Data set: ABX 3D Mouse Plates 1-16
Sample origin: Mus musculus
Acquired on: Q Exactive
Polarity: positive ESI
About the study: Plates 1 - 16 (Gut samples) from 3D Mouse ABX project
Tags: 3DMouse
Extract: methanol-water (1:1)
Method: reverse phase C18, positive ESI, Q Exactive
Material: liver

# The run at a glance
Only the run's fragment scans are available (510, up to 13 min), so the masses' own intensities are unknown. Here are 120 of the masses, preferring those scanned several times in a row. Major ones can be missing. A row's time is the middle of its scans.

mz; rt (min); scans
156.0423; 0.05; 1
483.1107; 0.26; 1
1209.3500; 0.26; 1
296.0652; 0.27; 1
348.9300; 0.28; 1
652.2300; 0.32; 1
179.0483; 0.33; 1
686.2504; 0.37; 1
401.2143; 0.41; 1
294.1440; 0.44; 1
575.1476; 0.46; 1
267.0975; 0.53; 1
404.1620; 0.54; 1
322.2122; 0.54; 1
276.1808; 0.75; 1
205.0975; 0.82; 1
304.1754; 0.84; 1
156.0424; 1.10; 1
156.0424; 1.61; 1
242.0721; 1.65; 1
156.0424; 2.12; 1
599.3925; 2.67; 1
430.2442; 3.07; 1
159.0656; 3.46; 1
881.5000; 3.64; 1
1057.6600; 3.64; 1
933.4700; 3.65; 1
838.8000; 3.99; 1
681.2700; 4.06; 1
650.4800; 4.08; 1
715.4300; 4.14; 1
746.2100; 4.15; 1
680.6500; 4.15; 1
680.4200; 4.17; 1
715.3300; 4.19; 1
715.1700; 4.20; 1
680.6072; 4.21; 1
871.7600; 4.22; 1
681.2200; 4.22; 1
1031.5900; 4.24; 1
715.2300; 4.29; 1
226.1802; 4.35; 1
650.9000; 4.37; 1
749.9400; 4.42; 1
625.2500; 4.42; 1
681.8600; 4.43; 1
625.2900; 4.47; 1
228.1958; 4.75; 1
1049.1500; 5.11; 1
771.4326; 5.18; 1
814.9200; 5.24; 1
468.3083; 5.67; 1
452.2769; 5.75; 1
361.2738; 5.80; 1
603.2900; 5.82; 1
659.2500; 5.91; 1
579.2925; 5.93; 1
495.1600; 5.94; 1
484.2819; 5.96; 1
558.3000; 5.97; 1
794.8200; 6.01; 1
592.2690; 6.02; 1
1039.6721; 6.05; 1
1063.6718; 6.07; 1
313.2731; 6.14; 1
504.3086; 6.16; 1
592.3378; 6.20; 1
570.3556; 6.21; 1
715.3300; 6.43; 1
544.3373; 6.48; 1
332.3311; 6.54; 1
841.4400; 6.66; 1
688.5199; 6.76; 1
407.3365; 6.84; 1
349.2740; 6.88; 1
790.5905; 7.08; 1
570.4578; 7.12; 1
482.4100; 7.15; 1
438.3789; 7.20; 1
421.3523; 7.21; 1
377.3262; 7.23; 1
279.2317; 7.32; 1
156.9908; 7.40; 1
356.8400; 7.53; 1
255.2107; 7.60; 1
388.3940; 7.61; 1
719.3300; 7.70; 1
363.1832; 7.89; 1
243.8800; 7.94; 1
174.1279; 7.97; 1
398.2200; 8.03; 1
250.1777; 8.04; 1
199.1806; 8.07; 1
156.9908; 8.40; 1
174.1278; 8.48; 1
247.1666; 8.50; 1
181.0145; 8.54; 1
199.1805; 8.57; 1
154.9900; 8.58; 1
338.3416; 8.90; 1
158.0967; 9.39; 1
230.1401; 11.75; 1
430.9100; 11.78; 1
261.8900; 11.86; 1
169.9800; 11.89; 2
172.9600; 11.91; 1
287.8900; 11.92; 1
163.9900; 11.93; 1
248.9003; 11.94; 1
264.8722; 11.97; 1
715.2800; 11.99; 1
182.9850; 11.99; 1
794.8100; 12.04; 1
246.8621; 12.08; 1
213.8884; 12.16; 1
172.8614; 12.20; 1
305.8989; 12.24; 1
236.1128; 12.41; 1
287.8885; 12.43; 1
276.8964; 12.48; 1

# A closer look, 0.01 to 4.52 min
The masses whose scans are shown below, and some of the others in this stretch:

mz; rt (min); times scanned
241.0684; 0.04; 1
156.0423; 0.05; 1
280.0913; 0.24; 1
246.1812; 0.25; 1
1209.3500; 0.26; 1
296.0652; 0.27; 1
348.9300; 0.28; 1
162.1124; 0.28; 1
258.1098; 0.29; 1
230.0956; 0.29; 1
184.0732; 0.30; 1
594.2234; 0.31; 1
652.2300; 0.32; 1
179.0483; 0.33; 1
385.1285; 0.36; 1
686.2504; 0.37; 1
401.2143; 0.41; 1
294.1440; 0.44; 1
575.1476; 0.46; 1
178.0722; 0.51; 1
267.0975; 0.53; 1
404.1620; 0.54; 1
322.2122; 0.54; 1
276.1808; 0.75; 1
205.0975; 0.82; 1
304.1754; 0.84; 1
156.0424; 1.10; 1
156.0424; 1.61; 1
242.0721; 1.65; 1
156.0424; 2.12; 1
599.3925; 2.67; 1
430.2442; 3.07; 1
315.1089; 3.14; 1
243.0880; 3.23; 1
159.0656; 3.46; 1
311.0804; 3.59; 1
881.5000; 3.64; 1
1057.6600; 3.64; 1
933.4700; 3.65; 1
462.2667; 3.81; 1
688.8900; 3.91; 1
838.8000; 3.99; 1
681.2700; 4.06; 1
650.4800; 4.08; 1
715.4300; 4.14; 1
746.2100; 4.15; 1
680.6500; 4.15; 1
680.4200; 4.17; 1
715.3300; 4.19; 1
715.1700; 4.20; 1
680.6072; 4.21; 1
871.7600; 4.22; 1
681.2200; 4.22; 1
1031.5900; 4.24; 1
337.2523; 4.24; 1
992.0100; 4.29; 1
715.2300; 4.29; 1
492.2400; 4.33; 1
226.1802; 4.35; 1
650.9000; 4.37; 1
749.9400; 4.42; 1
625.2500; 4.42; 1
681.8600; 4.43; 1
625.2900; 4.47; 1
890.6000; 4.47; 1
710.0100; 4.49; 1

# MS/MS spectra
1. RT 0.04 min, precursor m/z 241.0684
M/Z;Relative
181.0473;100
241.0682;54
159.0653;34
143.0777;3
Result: [M+Na]+ of C9H14O6: triacetin, CC(=O)OCC(COC(C)=O)OC(C)=O, or an isomer much like it. (p = 0.96).
Candidates for C9H14O6 [M+Na]+, with the chance of each:
  47% triacetin, CC(=O)OCC(COC(C)=O)OC(C)=O
  53% other
Peaks:
  159.0653 C7H11O4+ loss of C2H3NaO2
  181.0473 C7H10NaO4+ loss of C2H4O2
  241.0682 C9H14NaO6+ (precursor)

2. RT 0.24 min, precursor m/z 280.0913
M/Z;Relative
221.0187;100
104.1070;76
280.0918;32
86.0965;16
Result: [M+Na]+ of C8H20NO6P: Glycero-3-phosphocholine, C[N+](C)(C)CCOP(=O)([O-])OCC(O)CO. (p = 0.98).
Candidates for C8H20NO6P [M+Na]+, with the chance of each:
  98% Glycero-3-phosphocholine, C[N+](C)(C)CCOP(=O)([O-])OCC(O)CO
  2% other
Peaks:
  86.0965 C5H12N+
  104.1070 C5H14NO+ choline
  221.0187 C5H11NaO6P+ from *CCOP(=O)([O-])OCC(O)CO
  280.0918 C8H20NNaO6P+ (precursor)

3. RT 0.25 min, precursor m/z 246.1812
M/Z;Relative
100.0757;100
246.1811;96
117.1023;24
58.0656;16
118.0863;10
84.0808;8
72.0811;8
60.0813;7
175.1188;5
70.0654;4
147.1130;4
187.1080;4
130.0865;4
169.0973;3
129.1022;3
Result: Composition C11H24N3O3+; not identified further. (p = 1.00).
Candidates for C11H24N3O3 [M]+, with the chance of each:
  22% C[N+](C)(C)CC(=O)NCCCCC(N)C(=O)O
  12% C[N+](C)(C)CC(=O)NC(CCCCN)C(=O)O (in silico)
  66% other
Peaks:
  58.0656 C3H8N+
  60.0813 C3H10N+
  70.0654 C4H8N+
  72.0811 C4H10N+
  84.0808 C5H10N+
  100.0757 C5H10NO+
  117.1023 C5H13N2O+
  118.0863 C5H12NO2+
  246.1811 C11H24N3O3+ (precursor)

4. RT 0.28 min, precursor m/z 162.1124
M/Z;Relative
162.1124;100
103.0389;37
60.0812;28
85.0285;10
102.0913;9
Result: Composition C7H16NO3+; not identified further. (p = 1.00).
Peaks:
  60.0812 C3H10N+
  85.0285 C4H5O2+
  102.0913 C5H12NO+ loss of C2H4O2
  103.0389 C4H7O3+ loss of C3H9N
  162.1124 C7H16NO3+ (precursor)

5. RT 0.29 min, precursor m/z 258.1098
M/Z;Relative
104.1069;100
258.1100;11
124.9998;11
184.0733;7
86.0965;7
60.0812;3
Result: Elutes with scan 2, and the two masses fit one molecule, C8H20NO6P, as [M+Na]+ there and [M+H]+ here. Going by this scan only: Putatively Glycero-3-phosphocholine (C8H21NO6P, [M]+): C[N+](C)(C)CCOP(=O)(O)OCC(O)CO.
Peaks:
  60.0812 C3H10N+
  86.0965 C5H12N+
  104.1069 C5H14NO+
  124.9998 C2H6O4P+
  184.0733 C5H15NO4P+ loss of C3H6O2
  258.1100 C8H21NO6P+ (precursor)

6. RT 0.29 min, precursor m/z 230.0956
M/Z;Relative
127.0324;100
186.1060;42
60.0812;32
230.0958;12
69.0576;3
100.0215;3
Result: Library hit: Ergothioneine; C9H15N3O2S; [M+H]+; C[N+](C)(C)C(Cc1c[nH]c(=S)[nH]1)C(=O)[O-].
Peaks:
  60.0812 C3H10N+ protonated trimethylamine
  100.0215 C4H6NS+
  127.0324 C5H7N2S+
  186.1060 C8H16N3S+ loss of CO2
  230.0958 C9H16N3O2S+ (precursor)

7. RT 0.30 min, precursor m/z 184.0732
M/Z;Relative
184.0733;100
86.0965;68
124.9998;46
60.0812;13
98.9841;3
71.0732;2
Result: Composition C5H15NO4P+; not identified further. (p = 1.00).
Candidates for C5H14NO4P [M]+, with the chance of each:
  48% Phosphocholine, C[N+](C)(C)CCOP(=O)([O-])O
  52% other
Peaks:
  60.0812 C3H10N+
  86.0965 C5H12N+ loss of H3PO4
  98.9841 H4O4P+ loss of C5H11N
  124.9998 C2H6O4P+ loss of C3H9N
  184.0733 C5H15NO4P+ (precursor)

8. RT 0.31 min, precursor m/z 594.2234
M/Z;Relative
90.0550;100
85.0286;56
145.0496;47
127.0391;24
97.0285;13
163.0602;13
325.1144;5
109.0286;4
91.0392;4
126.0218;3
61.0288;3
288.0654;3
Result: Composition C21H40NO18+; not identified further. (p = 0.93).
Peaks:
  85.0286 C4H5O2+
  97.0285 C5H5O2+
  109.0286 C6H5O2+
  127.0391 C6H7O3+
  145.0496 C6H9O4+
  163.0602 C6H11O5+
  325.1144 C12H21O10+

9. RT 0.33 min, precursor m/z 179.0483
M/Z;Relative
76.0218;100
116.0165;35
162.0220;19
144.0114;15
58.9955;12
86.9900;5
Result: Neutral formula C5H10N2O3S ([M+H]+); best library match Cys-gly, SMILES NC(CS)C(O)=NCC(=O)O.
Peaks:
  58.9955 C2H3S+
  76.0218 C2H6NS+
  86.9900 C3H3OS+ loss of C2H8N2O2
  116.0165 C4H6NOS+ loss of CH5NO2
  144.0114 C5H6NO2S+ loss of H2O + NH3
  162.0220 C5H8NO3S+ loss of NH3

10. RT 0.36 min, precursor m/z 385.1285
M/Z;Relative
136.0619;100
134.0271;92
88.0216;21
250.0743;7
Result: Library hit: S-adenosylhomocysteine; C14H20N6O5S; [M+H]+; Nc1ncnc2c1ncn2C1OC(CSCCC(N)C(=O)O)C(O)C1O.
Peaks:
  88.0216 C3H6NS+
  134.0271 C4H8NO2S+ from *SCCC(N)C(=O)O
  136.0619 C5H6N5+ protonated adenine
  250.0743 C9H16NO5S+ from *C1OC(CSCCC(N)C(=O)O)C(O)C1O

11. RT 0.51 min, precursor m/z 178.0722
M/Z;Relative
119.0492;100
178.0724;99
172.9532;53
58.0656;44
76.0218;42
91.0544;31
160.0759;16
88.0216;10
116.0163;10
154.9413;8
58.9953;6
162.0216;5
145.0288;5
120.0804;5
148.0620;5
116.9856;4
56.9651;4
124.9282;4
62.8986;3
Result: By mass alone: 148.0620 C6H6N5+, 120.0804 C8H10N+, 58.0656 C3H8N+.

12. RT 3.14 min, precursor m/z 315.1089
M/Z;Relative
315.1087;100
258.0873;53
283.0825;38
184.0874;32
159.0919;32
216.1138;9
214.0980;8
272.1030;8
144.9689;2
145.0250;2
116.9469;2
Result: Ion C15H15N4O4+, likely [M+H]+ of C15H14N4O4; structure open. (p = 0.97).
Peaks:
  159.0919 C10H11N2+
  184.0874 C11H10N3+
  214.0980 C12H12N3O+
  216.1138 C12H14N3O+ loss of C3HNO3
  258.0873 C13H12N3O3+ loss of C2H3NO
  272.1030 C14H14N3O3+ loss of HNCO
  283.0825 C14H11N4O3+ loss of CH4O
  315.1087 C15H15N4O4+ (precursor)

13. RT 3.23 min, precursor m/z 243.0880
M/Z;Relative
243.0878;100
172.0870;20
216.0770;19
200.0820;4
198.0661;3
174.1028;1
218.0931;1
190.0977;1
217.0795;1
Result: Level 2: lumichrome | C12H10N4O2 | [M+H]+ | Cc1cc2nc3nc(O)nc(O)c3nc2cc1C.
Peaks:
  172.0870 C10H10N3+ loss of C2HNO2
  198.0661 C11H8N3O+ loss of CH3NO
  200.0820 C11H10N3O+ loss of HNCO
  216.0770 C11H10N3O2+ loss of HCN
  243.0878 C12H11N4O2+ (precursor)

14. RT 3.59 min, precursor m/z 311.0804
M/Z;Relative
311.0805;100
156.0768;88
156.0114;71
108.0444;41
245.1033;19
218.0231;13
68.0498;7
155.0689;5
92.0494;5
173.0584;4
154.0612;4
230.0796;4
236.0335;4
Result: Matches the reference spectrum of Sulfadimethoxine. Formula C12H14N4O4S, ion [M+H]+, structure COc1cc(NS(=O)(=O)c2ccc(N)cc2)nc(OC)n1. Could also be Sulfadoxine (COc1ncnc(NS(=O)(=O)c2ccc(N)cc2)c1OC).
Peaks:
  92.0494 C6H6N+
  108.0444 C6H6NO+
  154.0612 C6H8N3O2+
  156.0114 C6H6NO2S+
  156.0768 C6H10N3O2+
  218.0231 C6H8N3O4S+ loss of C6H7N
  245.1033 C12H13N4O2+ loss of H2O2S
  311.0805 C12H15N4O4S+ (precursor)

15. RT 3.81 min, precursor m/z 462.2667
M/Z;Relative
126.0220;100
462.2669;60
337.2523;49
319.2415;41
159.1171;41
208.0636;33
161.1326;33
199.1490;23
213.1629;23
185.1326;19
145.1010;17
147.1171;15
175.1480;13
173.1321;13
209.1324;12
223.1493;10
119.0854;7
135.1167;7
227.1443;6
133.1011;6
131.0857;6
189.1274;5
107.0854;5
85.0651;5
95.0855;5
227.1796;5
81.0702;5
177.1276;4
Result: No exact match. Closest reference: taurohyocholic acid, CC(CCC(=O)NCCS(=O)(=O)O)C1CCC2C3C(O)C(O)C4CC(O)CCC4(C)C3CCC12C ([M+H-2H2O]+ 480.2778), shifted by -18.0106 (-H2O). Ion formula C26H40NO4S+. Treat the relationship as a lead only.
Peaks:
  81.0702 C6H9+
  85.0651 C5H9O+
  95.0855 C7H11+
  107.0854 C8H11+
  119.0854 C9H11+
  126.0220 C2H8NO3S+
  133.1011 C10H13+
  135.1167 C10H15+
  145.1010 C11H13+
  147.1171 C11H15+
  159.1171 C12H15+
  161.1326 C12H17+
  173.1321 C13H17+
  175.1480 C13H19+
  177.1276 C12H17O+
  185.1326 C14H17+
  189.1274 C13H17O+
  199.1490 C15H19+
  208.0636 C7H14NO4S+
  209.1324 C16H17+
  213.1629 C16H21+
  227.1796 C17H23+
  319.2415 C24H31+
  337.2523 C24H33O+
  462.2669 C26H40NO4S+ (precursor)

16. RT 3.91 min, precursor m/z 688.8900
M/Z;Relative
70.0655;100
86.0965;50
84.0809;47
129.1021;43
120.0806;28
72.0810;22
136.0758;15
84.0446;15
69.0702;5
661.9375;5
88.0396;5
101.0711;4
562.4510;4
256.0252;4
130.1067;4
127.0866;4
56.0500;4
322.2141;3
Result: By mass alone: 136.0758 C8H10NO+, 129.1021 C6H13N2O+, 120.0806 C8H10N+, 86.0965 C5H12N+, 84.0809 C5H10N+, 84.0446 C4H6NO+, 72.0810 C4H10N+, 70.0655 C4H8N+, 69.0702 C5H9+. Commonly read as 136.0758 (tyrosine immonium), 120.0806 (phenylalanine immonium), 86.0965 (leucine or isoleucine immonium), though other structures fit.

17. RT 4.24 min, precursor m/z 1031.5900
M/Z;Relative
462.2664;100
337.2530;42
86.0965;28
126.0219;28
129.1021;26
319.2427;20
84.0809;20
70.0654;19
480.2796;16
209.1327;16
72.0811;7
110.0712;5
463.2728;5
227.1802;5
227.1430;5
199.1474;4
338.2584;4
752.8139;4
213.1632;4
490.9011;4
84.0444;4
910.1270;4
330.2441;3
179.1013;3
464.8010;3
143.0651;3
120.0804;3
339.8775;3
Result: Composition C52H91N2O14S2+; not identified further. (p = 1.00). Likely class: Steroids and steroid derivatives.
Peaks:
  70.0654 C4H8N+
  72.0811 C4H10N+
  84.0809 C5H10N+
  86.0965 C5H12N+
  126.0219 C2H8NO3S+
  129.1021 C6H13N2O+
  199.1474 C15H19+
  213.1632 C16H21+
  227.1430 C16H19O+
  227.1802 C17H23+
  462.2664 C26H40NO4S+

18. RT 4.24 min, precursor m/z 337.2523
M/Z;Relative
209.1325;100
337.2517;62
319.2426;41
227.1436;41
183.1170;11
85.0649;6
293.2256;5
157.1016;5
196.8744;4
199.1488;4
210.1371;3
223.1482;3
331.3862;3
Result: Tentative composition C24H33O+. (p = 0.84).
Peaks:
  85.0649 C5H9O+
  157.1016 C12H13+
  183.1170 C14H15+
  209.1325 C16H17+
  227.1436 C16H19O+
  293.2256 C22H29+ loss of C2H4O
  319.2426 C24H31+ loss of H2O
  337.2517 C24H33O+ (precursor)

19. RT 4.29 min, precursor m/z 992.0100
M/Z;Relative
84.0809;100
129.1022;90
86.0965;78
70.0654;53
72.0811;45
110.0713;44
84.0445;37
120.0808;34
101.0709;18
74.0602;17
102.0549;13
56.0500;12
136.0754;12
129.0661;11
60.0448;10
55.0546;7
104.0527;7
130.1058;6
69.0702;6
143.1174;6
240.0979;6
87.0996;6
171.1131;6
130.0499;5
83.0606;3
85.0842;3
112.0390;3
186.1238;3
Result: By mass alone: 171.1131 C8H15N2O2+, 130.0499 C5H8NO3+, 129.1022 C6H13N2O+, 129.0661 C5H9N2O2+, 120.0808 C8H10N+, 110.0713 C5H8N3+, 102.0549 C4H8NO2+, 101.0709 C4H9N2O+, 86.0965 C5H12N+, 84.0809 C5H10N+, 84.0445 C4H6NO+, 74.0602 C3H8NO+, 72.0811 C4H10N+, 70.0654 C4H8N+, 69.0702 C5H9+, 60.0448 C2H6NO+, 56.0500 C3H6N+, 55.0546 C4H7+. Commonly read as 120.0808 (phenylalanine immonium), 110.0713 (histidine immonium), 86.0965 (leucine or isoleucine immonium), though other structures fit.

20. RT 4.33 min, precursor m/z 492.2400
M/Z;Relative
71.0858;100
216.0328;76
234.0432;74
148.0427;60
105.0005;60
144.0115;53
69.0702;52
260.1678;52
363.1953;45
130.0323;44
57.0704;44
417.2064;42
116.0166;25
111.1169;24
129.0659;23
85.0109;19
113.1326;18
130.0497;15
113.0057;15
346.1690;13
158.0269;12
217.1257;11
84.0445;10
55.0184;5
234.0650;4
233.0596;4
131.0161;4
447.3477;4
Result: Ion C21H38N3O8S+, likely [M+H]+ of C21H37N3O8S; structure open. (p = 0.99). Likely class: Carboxylic acids and derivatives.
Candidates for C21H37N3O8S [M+H]+, with the chance of each:
  13% CCCCC(CC)COC(=O)CCSCC(NC(=O)CCC(N)C(=O)O)C(=O)NCC(=O)O (in silico)
  4% CCCCCCCCOC(=O)CCSCC(NC(=O)CCC(N)C(=O)O)C(=O)NCC(=O)O (in silico)
  83% other
Peaks:
  55.0184 C3H3O+
  57.0704 C4H9+
  69.0702 C5H9+
  71.0858 C5H11+
  84.0445 C4H6NO+
  85.0109 C4H5S+
  105.0005 C3H5O2S+
  111.1169 C8H15+
  113.0057 C5H5OS+
  113.1326 C8H17+
  116.0166 C4H6NOS+
  129.0659 C5H9N2O2+
  130.0323 C5H8NOS+
  130.0497 C5H8NO3+
  144.0115 C5H6NO2S+
  148.0427 C5H10NO2S+
  158.0269 C6H8NO2S+
  216.0328 C8H10NO4S+
  217.1257 C11H21O2S+
  234.0432 C8H12NO5S+
  260.1678 C13H26NO2S+
  346.1690 C16H28NO5S+
  363.1953 C16H31N2O5S+
  417.2064 C19H33N2O6S+ loss of C2H5NO2

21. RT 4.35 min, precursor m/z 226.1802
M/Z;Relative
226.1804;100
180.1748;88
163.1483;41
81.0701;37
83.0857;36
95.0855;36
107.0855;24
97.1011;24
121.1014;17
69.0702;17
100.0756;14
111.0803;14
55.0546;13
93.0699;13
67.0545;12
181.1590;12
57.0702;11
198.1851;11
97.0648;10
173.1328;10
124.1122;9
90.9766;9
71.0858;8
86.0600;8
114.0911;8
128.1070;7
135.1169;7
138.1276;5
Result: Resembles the [M+H-H2O]+ spectrum of FA 13:1;O2 (m/z 227.1642); the precursor differs by +HN -O. That gives C13H24NO2+. Likely change: O replaced by NH (such as acid to amide). The scaffold is a hypothesis.
Peaks:
  55.0546 C4H7+
  57.0702 C4H9+
  67.0545 C5H7+
  69.0702 C5H9+
  71.0858 C5H11+
  81.0701 C6H9+
  83.0857 C6H11+
  93.0699 C7H9+
  95.0855 C7H11+
  97.0648 C6H9O+
  97.1011 C7H13+
  100.0756 C5H10NO+
  107.0855 C8H11+
  111.0803 C7H11O+
  114.0911 C6H12NO+
  121.1014 C9H13+
  124.1122 C8H14N+
  128.1070 C7H14NO+ loss of C6H10O
  135.1169 C10H15+ loss of C3H9NO2
  138.1276 C9H16N+ loss of C4H8O2
  163.1483 C12H19+ loss of CH5NO2
  180.1748 C12H22N+ loss of CH2O2
  181.1590 C12H21O+ loss of CH3NO
  226.1804 C13H24NO2+ (precursor)

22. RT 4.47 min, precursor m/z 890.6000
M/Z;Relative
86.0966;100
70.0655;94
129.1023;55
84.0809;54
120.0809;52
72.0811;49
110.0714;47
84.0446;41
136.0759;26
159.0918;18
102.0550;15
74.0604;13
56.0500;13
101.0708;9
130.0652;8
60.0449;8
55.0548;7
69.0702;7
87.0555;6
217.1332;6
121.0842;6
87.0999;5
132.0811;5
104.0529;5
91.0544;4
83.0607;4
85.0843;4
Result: By mass alone: 159.0918 C10H11N2+, 136.0759 C8H10NO+, 132.0811 C9H10N+, 130.0652 C9H8N+, 129.1023 C6H13N2O+, 120.0809 C8H10N+, 110.0714 C5H8N3+, 102.0550 C4H8NO2+, 101.0708 C4H9N2O+, 87.0555 C3H7N2O+, 86.0966 C5H12N+, 84.0809 C5H10N+, 84.0446 C4H6NO+, 74.0604 C3H8NO+, 72.0811 C4H10N+, 70.0655 C4H8N+, 69.0702 C5H9+, 60.0449 C2H6NO+, 56.0500 C3H6N+, 55.0548 C4H7+. Commonly read as 159.0918 (tryptophan immonium), 136.0759 (tyrosine immonium), 120.0809 (phenylalanine immonium), though other structures fit.

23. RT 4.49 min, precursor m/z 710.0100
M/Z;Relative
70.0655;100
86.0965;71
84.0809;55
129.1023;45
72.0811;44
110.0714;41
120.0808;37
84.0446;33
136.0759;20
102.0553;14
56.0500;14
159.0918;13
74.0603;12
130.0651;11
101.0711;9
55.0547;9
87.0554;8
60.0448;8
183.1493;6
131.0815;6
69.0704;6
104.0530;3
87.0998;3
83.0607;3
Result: By mass alone: 159.0918 C10H11N2+, 136.0759 C8H10NO+, 131.0815 C5H11N2O2+, 130.0651 C9H8N+, 129.1023 C6H13N2O+, 120.0808 C8H10N+, 110.0714 C5H8N3+, 102.0553 C4H8NO2+, 101.0711 C4H9N2O+, 87.0554 C3H7N2O+, 86.0965 C5H12N+, 84.0809 C5H10N+, 84.0446 C4H6NO+, 74.0603 C3H8NO+, 72.0811 C4H10N+, 70.0655 C4H8N+, 69.0704 C5H9+, 60.0448 C2H6NO+, 56.0500 C3H6N+, 55.0547 C4H7+. Commonly read as 136.0759 (tyrosine immonium), 120.0808 (phenylalanine immonium), 110.0714 (histidine immonium), though other structures fit.

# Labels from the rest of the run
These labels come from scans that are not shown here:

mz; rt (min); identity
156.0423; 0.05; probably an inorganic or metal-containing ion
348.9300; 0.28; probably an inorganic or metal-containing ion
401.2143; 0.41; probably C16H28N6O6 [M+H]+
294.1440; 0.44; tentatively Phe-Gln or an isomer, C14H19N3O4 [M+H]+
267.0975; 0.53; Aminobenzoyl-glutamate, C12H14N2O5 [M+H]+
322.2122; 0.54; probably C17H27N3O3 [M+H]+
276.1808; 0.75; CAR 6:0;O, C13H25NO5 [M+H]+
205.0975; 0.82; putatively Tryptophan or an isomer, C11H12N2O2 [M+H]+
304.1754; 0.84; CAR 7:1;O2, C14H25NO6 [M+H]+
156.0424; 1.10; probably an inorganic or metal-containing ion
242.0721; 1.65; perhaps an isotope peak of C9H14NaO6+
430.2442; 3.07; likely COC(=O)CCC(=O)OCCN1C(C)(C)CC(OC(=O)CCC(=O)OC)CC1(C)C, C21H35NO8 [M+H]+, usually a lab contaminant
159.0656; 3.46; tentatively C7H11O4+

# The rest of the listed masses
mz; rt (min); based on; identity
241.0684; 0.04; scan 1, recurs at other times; triacetin or an isomer, C9H14O6 [M+Na]+ (perhaps background, or a peak's tail)
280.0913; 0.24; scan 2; Glycero-3-phosphocholine, C8H20NO6P [M+Na]+
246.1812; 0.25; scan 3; C11H24N3O3+
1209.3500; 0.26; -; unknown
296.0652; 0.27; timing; probably [M+K]+ of the molecule that gives 280.0913 (Glycero-3-phosphocholine)
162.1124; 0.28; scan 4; C7H16NO3+
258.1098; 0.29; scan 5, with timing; putatively Glycero-3-phosphocholine, C8H21NO6P [M]+, though it may just be [M+H]+ of the molecule that gives 280.0913 (Glycero-3-phosphocholine)
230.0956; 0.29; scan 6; putatively Ergothioneine, C9H15N3O2S [M+H]+
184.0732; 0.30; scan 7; C5H15NO4P+
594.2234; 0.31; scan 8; C21H40NO18+
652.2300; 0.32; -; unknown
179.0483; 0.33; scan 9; putatively Cys-gly, C5H10N2O3S [M+H]+
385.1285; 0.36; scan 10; putatively S-adenosylhomocysteine, C14H20N6O5S [M+H]+
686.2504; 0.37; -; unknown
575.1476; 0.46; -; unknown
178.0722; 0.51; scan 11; unknown
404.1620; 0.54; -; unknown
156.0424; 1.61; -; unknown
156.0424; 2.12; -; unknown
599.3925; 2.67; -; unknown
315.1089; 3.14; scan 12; probably C15H14N4O4 [M+H]+
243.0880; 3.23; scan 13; putatively lumichrome, C12H10N4O2 [M+H]+
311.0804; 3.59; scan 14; putatively Sulfadimethoxine or an isomer, C12H14N4O4S [M+H]+, often an added standard
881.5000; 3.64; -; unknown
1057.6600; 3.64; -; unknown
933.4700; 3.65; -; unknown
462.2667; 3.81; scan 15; C26H40NO4S+
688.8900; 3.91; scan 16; unknown
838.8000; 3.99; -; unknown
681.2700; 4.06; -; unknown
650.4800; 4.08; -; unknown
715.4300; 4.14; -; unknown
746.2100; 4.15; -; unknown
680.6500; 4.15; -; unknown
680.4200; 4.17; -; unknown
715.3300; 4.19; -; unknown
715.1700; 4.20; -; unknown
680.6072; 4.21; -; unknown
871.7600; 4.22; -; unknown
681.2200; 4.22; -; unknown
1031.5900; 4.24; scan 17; C52H91N2O14S2+
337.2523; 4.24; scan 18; tentatively C24H33O+
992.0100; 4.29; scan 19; unknown
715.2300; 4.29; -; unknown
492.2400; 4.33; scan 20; probably C21H37N3O8S [M+H]+
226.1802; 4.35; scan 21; C13H24NO2+
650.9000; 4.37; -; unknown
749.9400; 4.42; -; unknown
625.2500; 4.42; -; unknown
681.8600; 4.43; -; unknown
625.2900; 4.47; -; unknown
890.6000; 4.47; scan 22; unknown
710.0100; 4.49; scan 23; unknown

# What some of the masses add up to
- At 0.24 min, 2 masses probably come from one molecule, Glycero-3-phosphocholine (C8H20NO6P): 280.0913 [M+Na]+ and 296.0652 [M+K]+.